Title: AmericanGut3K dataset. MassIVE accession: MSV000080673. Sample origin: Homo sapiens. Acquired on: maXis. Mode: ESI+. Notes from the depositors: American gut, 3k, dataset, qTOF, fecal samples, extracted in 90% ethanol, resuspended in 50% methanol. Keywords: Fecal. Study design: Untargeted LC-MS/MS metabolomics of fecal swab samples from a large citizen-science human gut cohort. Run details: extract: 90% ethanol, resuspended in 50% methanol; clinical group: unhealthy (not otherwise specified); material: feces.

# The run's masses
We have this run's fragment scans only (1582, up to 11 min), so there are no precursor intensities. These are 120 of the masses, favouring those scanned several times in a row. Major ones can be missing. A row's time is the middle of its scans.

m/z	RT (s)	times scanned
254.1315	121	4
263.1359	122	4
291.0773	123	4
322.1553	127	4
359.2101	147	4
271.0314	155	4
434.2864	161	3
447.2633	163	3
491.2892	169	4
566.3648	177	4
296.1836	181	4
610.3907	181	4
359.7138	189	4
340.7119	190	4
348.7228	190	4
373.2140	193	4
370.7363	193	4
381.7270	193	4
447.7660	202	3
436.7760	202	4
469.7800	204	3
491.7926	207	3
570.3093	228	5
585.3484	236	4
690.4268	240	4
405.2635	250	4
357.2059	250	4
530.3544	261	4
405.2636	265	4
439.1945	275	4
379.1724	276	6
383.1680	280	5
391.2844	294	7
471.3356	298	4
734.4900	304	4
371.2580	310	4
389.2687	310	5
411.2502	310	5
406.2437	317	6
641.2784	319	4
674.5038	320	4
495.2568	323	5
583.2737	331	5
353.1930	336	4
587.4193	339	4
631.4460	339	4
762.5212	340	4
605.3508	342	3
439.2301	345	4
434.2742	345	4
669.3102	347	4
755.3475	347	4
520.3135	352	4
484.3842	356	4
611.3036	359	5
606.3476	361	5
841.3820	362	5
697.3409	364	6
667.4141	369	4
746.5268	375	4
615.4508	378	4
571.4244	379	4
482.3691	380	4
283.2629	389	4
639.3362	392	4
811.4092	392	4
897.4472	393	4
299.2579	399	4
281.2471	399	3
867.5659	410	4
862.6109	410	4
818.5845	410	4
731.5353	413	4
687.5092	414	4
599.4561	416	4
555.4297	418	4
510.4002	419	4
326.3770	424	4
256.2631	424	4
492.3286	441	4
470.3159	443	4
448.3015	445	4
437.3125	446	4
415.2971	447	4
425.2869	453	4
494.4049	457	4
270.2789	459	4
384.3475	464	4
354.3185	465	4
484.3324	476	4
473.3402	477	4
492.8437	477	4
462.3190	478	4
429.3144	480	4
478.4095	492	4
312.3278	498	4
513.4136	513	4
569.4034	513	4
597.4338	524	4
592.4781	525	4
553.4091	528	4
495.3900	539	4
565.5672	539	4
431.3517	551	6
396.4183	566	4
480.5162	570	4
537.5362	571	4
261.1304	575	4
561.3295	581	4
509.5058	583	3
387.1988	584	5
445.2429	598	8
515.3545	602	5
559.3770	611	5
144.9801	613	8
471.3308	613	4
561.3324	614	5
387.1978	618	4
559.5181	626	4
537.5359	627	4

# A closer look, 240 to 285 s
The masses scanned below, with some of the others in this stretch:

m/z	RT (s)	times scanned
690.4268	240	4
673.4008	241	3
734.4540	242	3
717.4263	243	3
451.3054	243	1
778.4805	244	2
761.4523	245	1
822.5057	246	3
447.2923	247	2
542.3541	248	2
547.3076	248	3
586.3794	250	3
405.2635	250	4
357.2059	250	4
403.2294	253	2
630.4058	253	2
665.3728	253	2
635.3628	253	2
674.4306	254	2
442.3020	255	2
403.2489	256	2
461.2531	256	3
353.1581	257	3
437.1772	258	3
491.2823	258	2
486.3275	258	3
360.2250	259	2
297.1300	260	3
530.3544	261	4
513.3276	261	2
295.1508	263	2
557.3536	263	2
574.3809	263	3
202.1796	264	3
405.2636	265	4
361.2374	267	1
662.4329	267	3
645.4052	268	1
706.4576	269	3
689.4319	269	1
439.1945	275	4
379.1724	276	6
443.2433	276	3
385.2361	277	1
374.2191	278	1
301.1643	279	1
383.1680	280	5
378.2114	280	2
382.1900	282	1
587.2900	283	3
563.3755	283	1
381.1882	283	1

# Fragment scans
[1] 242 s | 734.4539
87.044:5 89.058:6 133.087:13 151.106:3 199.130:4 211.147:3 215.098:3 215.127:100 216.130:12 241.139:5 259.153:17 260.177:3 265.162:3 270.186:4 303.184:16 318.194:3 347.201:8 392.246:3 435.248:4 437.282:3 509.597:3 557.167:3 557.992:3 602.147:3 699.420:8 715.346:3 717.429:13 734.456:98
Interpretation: Likely formula C33H64O16 ([M+NH4]+, ion C33H68NO16+). Estimated probability 0.90.
Candidates for C33H64O16 [M+NH4]+, with the chance of each: O=C(O)CCCCCCCC(=O)OCCOCCOCCOCCOCCOCCOCCOCCOCCOCCOCCOCCO (in silico), p=19%; something else, p=81%
Peak assignments: 734.456: C33H68NO16+ (precursor); 717.429: C33H65O16+ loss of NH3; 347.201: C24H27O2+; 303.184: C18H25NO3+•; 259.153: C13H23O5+; 215.127: C11H19O4+; 133.087: C6H13O3+; 87.044: C4H7O2+

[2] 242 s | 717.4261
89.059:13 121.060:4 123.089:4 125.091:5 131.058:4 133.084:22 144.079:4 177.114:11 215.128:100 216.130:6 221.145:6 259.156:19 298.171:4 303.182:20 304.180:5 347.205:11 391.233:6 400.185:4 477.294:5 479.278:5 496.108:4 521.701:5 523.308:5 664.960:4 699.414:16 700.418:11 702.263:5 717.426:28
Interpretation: Appears at about the same time as scan 1, and together they fit one molecule, C33H64O16, as [M+NH4]+ there and [M+H]+ here. That would make the ion C33H65O16+.
Candidates for C33H64O16 [M+H]+, with the chance of each: O=C(O)CCCCCCCC(=O)OCCOCCOCCOCCOCCOCCOCCOCCOCCOCCOCCOCCO (in silico), p=7%; O=C(CCCCCCCC(=O)OCCOCCOCCOCCOCCOCCO)OCCOCCOCCOCCOCCOCCO (in silico), p=3%; something else, p=90%
Peak assignments: 717.426: C33H65O16+ (precursor); 699.414: C33H63O15+ loss of H2O; 523.308: C25H47O11+ loss of C8H18O5; 391.233: C19H35O8+; 347.205: C17H31O7+; 215.128: C11H19O4+; 89.059: C4H9O2+

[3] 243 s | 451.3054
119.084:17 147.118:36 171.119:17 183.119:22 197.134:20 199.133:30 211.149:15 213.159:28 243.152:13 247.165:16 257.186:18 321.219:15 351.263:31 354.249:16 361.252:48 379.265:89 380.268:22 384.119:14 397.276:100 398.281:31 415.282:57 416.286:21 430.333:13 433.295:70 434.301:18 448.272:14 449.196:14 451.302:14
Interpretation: The ion is C26H43O6+.

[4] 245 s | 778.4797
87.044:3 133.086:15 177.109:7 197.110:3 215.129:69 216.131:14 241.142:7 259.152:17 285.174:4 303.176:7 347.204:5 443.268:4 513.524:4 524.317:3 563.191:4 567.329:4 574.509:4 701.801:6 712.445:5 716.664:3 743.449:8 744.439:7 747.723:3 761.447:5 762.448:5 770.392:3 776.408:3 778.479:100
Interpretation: The ion is C35H72NO17+. A better scan would help confirm this. Estimated probability 0.93.
Peak assignments: 778.479: C35H72NO17+ (precursor); 762.448: C34H68NO17+ loss of CH4; 761.447: C35H69O17+ loss of NH3; 744.439: C34H66NO16+; 712.445: C34H66NO14+; 347.204: C17H31O7+; 259.152: C13H23O5+; 241.142: C13H21O4+; 215.129: C14H17NO+•; 133.086: C6H13O3+; 87.044: C4H7O2+

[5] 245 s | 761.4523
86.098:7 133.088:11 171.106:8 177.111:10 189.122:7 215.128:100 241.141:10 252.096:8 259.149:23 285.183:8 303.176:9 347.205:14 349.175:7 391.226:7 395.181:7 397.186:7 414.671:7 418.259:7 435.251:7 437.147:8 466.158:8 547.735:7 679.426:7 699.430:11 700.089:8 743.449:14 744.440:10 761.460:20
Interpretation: Likely formula C35H68O17 ([M+H]+, ion C35H69O17+). A better scan would help confirm this. Estimated probability 0.86.
Candidates for C35H68O17 [M+H]+, with the chance of each: O=C(O)CCCCCCCC(=O)OCCOCCOCCOCCOCCOCCOCCOCCOCCOCCOCCOCCOCCO (in silico), p=15%; something else, p=85%
Peak assignments: 761.460: C35H69O17+ (precursor); 679.426: C34H63O13+; 437.147: C14H29O15+; 397.186: C20H29O8+; 391.226: C26H31O3+; 347.205: C17H31O7+; 285.183: C19H25O2+; 259.149: C20H19+; 215.128: C11H19O4+

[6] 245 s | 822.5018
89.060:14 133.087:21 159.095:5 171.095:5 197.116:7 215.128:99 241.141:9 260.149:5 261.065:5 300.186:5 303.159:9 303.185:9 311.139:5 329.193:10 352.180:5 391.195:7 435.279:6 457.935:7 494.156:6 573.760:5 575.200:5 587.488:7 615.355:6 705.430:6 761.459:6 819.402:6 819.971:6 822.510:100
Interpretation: Ion formula probably C37H76NO18+. A better scan would help confirm this. Estimated probability 0.69.
Candidates for C37H72O18 [M+NH4]+, with the chance of each: O=C(O)CCCCCCCC(=O)OCCOCCOCCOCCOCCOCCOCCOCCOCCOCCOCCOCCOCCOCCO (in silico), p=12%; something else, p=88%
Peak assignments: 822.510: C37H76NO18+ (precursor); 615.355: C28H55O14+; 587.488: C34H67O7+; 391.195: C18H31O9+; 303.159: C18H23O4+; 260.149: C12H22NO5+; 215.128: C11H19O4+; 197.116: C11H17O3+; 89.060: C4H9O2+

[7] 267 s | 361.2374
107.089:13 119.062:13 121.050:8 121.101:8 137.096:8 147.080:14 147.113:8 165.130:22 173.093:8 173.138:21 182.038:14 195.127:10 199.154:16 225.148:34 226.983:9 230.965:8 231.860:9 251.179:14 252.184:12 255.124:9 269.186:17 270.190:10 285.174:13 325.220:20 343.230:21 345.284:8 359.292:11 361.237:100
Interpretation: The ion is C22H33O4+.

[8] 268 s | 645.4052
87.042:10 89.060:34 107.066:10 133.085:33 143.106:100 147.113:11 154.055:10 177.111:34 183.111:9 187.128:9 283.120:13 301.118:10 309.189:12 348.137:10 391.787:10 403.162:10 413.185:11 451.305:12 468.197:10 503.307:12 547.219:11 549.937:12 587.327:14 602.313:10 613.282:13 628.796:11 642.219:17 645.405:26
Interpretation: Ion formula probably C30H61O14+. Estimated probability 0.84.
Candidates for C30H60O14 [M+H]+, with the chance of each: CCCCCC(=O)OCCOCCOCCOCCOCCOCCOCCOCCOCCOCCOCCOCCO, p=15%; something else, p=85%
Peak assignments: 645.405: C30H61O14+ (precursor); 587.327: C26H51O14+ loss of C4H10; 503.307: C22H47O12+ loss of C8H14O2; 309.189: C14H29O7+; 143.106: C8H15O2+; 133.085: C6H13O3+; 89.060: C4H9O2+

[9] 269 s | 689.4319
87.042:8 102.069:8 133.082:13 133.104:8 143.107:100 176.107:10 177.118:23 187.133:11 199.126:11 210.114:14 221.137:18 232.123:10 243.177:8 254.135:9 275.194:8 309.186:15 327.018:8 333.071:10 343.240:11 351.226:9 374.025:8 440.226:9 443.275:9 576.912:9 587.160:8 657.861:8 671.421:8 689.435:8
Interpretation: Ion formula probably C32H65O15+. This ion alone may not settle the call. Estimated probability 0.58.
Peak assignments: 689.435: C32H65O15+ (precursor); 671.421: C32H63O14+ loss of H2O; 343.240: C26H31+; 309.186: C21H25O2+; 221.137: C10H21O5+; 187.133: C10H19O3+; 143.107: C8H15O2+

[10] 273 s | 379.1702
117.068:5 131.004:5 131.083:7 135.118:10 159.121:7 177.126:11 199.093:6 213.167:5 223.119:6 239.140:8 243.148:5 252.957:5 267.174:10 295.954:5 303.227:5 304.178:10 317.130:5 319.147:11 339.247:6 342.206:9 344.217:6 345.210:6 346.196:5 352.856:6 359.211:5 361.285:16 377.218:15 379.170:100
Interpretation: Ion formula probably C18H28NaO7+. A better scan would help confirm this.

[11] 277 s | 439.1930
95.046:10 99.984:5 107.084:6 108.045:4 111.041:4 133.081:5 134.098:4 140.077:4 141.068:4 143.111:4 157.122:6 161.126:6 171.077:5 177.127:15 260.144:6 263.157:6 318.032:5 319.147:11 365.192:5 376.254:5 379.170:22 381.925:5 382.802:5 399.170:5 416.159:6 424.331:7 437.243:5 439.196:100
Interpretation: Ion formula probably C20H32NaO9+.

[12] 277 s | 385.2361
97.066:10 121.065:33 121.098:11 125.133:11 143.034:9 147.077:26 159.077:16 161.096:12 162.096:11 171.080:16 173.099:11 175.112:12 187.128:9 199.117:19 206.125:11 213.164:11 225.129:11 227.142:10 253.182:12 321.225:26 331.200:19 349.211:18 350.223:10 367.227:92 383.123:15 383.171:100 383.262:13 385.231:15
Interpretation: Ion formula probably C24H33O4+.

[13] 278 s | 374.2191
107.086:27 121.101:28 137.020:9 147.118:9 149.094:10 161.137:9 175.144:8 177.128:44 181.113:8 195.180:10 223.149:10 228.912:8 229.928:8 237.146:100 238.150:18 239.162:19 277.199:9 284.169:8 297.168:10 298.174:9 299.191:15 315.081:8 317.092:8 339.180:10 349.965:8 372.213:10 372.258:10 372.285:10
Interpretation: The ion is C18H32NO7+. A better scan would help confirm this.

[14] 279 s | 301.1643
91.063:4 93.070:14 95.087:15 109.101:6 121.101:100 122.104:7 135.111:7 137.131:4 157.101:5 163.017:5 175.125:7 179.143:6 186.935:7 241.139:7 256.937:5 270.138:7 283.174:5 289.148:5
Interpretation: Ion formula probably C15H25O6+. Estimated probability 0.81.
Peak assignments: 179.143: C12H19O+ loss of C3H6O5; 157.101: C12H13+; 121.101: C9H13+ loss of C6H12O6; 109.101: C8H13+ loss of C7H12O6; 93.070: C7H9+

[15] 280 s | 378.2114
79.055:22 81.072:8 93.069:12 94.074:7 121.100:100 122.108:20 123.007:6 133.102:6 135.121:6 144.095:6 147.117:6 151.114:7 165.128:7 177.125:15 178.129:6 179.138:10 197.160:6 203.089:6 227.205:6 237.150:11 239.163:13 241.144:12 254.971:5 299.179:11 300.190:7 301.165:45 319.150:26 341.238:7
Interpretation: Likely formula C17H28O8 ([M+NH4]+, ion C17H32NO8+). Estimated probability 0.91. Class: Carboxylic acids and derivatives. A better scan would help confirm this.
Candidates for C17H28O8 [M+NH4]+, with the chance of each: [5-acetyloxy-3,3-bis(2-acetyloxyethyl)pentyl] acetate, CC(=O)OCCC(CCOC(C)=O)(CCOC(C)=O)CCOC(C)=O, p=13%; 4,6,8-triacetyloxynonan-2-yl acetate, CC(=O)OC(C)CC(CC(CC(C)OC(C)=O)OC(C)=O)OC(C)=O, p=10%; [(2R,3R,4R,5S)-3,4,5-triacetyloxynonan-2-yl] acetate, CCCCC(OC(C)=O)C(OC(C)=O)C(OC(C)=O)C(C)OC(C)=O, p=5%; something else, p=72%
Peak assignments: 301.165: C15H25O6+ loss of C2H7NO2; 241.144: C13H21O4+ loss of C4H11NO4; 239.163: C14H23O3+ loss of C3H9NO5; 147.117: C11H15+; 121.100: C9H13+; 79.055: C6H7+

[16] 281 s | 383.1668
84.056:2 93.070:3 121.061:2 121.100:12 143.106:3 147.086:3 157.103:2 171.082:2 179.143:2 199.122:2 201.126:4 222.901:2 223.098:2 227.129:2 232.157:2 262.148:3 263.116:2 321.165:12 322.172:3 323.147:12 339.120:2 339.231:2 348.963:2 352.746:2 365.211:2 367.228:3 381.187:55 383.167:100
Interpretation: Appears at about the same time as scan 15, and together they fit one molecule, C17H28O8, as [M+NH4]+ there and [M+Na]+ here. That would make the ion C17H28NaO8+.

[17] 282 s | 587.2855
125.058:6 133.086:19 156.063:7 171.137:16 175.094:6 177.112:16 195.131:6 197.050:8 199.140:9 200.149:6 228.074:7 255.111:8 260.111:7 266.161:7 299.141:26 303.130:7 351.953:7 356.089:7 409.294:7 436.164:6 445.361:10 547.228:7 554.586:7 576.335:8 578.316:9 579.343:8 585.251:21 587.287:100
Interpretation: Ion formula probably C33H39N4O6+. A better scan would help confirm this. Estimated probability 0.81.
Candidates for C33H38N4O6 [M+H]+, with the chance of each: CC=C1C(=Cc2[nH]c(C=c3[nH]c(=CC4=NC(=O)C(CC)=C4C)c(C)c3CCC(=O)O)c(CCC(=O)O)c2C)N=C(O)C1C, p=9%; C=Cc1c(CC2=NC(=O)C(CCC(=O)O)=C2C)[nH]c(Cc2[nH]c(CC3=NC(=O)C(CCC(=O)O)=C3C)c(C)c2CC)c1C, p=4%; something else, p=87%
Peak assignments: 587.287: C33H39N4O6+ (precursor); 303.130: C11H19N4O6+; 299.141: C22H19O+; 266.161: C11H24NO6+; 260.111: C11H18NO6+; 255.111: C15H15N2O2+; 228.074: C9H12N2O5+•; 171.137: C10H19O2+; 156.063: C5H8N4O2+•; 125.058: C5H7N3O+•

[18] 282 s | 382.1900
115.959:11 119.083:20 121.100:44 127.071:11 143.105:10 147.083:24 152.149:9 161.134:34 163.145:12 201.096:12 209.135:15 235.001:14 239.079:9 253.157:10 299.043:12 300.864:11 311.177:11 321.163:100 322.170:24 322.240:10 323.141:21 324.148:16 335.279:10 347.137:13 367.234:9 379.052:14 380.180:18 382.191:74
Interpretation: Precursor loses C2H4O2 to 322.170. Low-mass fragments fit 121.100 C9H13+.

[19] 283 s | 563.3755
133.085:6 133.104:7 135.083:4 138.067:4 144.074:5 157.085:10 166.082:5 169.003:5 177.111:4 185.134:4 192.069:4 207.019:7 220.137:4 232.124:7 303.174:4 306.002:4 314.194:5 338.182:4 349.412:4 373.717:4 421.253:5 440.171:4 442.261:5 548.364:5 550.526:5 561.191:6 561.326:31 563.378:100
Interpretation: Ion formula probably C27H56NaO10+. This ion alone may not settle the call.

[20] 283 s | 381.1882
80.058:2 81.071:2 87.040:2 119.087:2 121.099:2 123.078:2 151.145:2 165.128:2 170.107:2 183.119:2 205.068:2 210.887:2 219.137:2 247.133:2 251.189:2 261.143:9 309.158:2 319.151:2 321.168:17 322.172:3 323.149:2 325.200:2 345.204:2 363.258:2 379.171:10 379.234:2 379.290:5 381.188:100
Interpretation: Ion formula probably C18H30NaO7+.

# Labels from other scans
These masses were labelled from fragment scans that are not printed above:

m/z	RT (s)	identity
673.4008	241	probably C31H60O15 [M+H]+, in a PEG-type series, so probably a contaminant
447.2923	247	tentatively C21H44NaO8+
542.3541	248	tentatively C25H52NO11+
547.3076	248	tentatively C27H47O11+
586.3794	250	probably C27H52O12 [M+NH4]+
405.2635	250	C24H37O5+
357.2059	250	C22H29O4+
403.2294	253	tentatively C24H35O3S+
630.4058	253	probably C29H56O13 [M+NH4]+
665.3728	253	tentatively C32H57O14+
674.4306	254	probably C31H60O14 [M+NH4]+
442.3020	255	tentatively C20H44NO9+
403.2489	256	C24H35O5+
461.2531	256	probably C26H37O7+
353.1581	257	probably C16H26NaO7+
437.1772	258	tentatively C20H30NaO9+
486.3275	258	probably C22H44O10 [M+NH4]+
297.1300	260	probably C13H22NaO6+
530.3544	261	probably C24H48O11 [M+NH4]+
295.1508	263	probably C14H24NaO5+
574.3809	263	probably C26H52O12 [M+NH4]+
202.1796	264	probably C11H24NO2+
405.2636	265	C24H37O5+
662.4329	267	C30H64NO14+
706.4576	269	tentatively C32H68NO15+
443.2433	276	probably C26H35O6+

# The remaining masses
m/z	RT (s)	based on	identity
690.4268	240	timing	probably [M+NH4]+ of the molecule that gives 673.4008 (C31H60O15), in a PEG-type series, so probably a contaminant
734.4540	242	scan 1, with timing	probably [M+NH4]+ of the molecule that gives 717.4263 (C33H64O16), in a PEG-type series, so probably a contaminant
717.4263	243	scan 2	probably C33H64O16 [M+H]+, in a PEG-type series, so probably a contaminant
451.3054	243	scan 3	probably C26H43O6+
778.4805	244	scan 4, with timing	probably [M+NH4]+ of the molecule that gives 761.4523 (C35H68O17), in a PEG-type series, so probably a contaminant
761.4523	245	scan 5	probably C35H68O17 [M+H]+, in a PEG-type series, so probably a contaminant
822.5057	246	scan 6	tentatively C37H76NO18+, in a PEG-type series, so probably a contaminant
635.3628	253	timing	probably [M+Na]+ of the molecule that gives 630.4058 (C29H56O13)
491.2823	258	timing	probably [M+Na]+ of the molecule that gives 486.3275 (C22H44O10)
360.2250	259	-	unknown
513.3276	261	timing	probably [M+H]+ of the molecule that gives 530.3544 (C24H48O11)
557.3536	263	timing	probably [M+H]+ of the molecule that gives 574.3809 (C26H52O12)
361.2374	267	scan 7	probably C22H33O4+
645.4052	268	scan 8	tentatively C30H61O14+, in a PEG-type series, so probably a contaminant
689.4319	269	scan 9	tentatively C32H65O15+, in a PEG-type series, so probably a contaminant
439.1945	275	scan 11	tentatively C20H32NaO9+
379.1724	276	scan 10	tentatively C18H28NaO7+
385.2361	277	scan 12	tentatively C24H33O4+
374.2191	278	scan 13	probably C18H32NO7+
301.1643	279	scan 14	tentatively C15H25O6+
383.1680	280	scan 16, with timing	probably [M+Na]+ of the molecule that gives 378.2114 (C17H28O8)
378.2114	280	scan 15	probably C17H28O8 [M+NH4]+
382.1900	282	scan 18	unknown
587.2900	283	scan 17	tentatively C33H39N4O6+
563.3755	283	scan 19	tentatively C27H56NaO10+
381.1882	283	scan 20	tentatively C18H30NaO7+

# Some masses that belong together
- At 241 s, 2 masses probably come from one molecule, C31H60O15, in a PEG-type series, so probably a contaminant: 673.4008 [M+H]+ and 690.4268 [M+NH4]+.
- At 243 s, 2 masses probably come from one molecule, C33H64O16, in a PEG-type series, so probably a contaminant: 717.4263 [M+H]+ and 734.4540 [M+NH4]+.
- At 245 s, 2 masses probably come from one molecule, C35H68O17, in a PEG-type series, so probably a contaminant: 761.4523 [M+H]+ and 778.4805 [M+NH4]+.
- At 253 s, 2 masses probably come from one molecule, C29H56O13: 630.4058 [M+NH4]+ and 635.3628 [M+Na]+.
- At 258 s, 2 masses probably come from one molecule, C22H44O10: 486.3275 [M+NH4]+ and 491.2823 [M+Na]+.
- At 261 s, 2 masses probably come from one molecule, C24H48O11: 530.3544 [M+NH4]+ and 513.3276 [M+H]+.
- At 263 s, 2 masses probably come from one molecule, C26H52O12: 574.3809 [M+NH4]+ and 557.3536 [M+H]+.
- At 280 s, 2 masses probably come from one molecule, C17H28O8: 378.2114 [M+NH4]+ and 383.1680 [M+Na]+.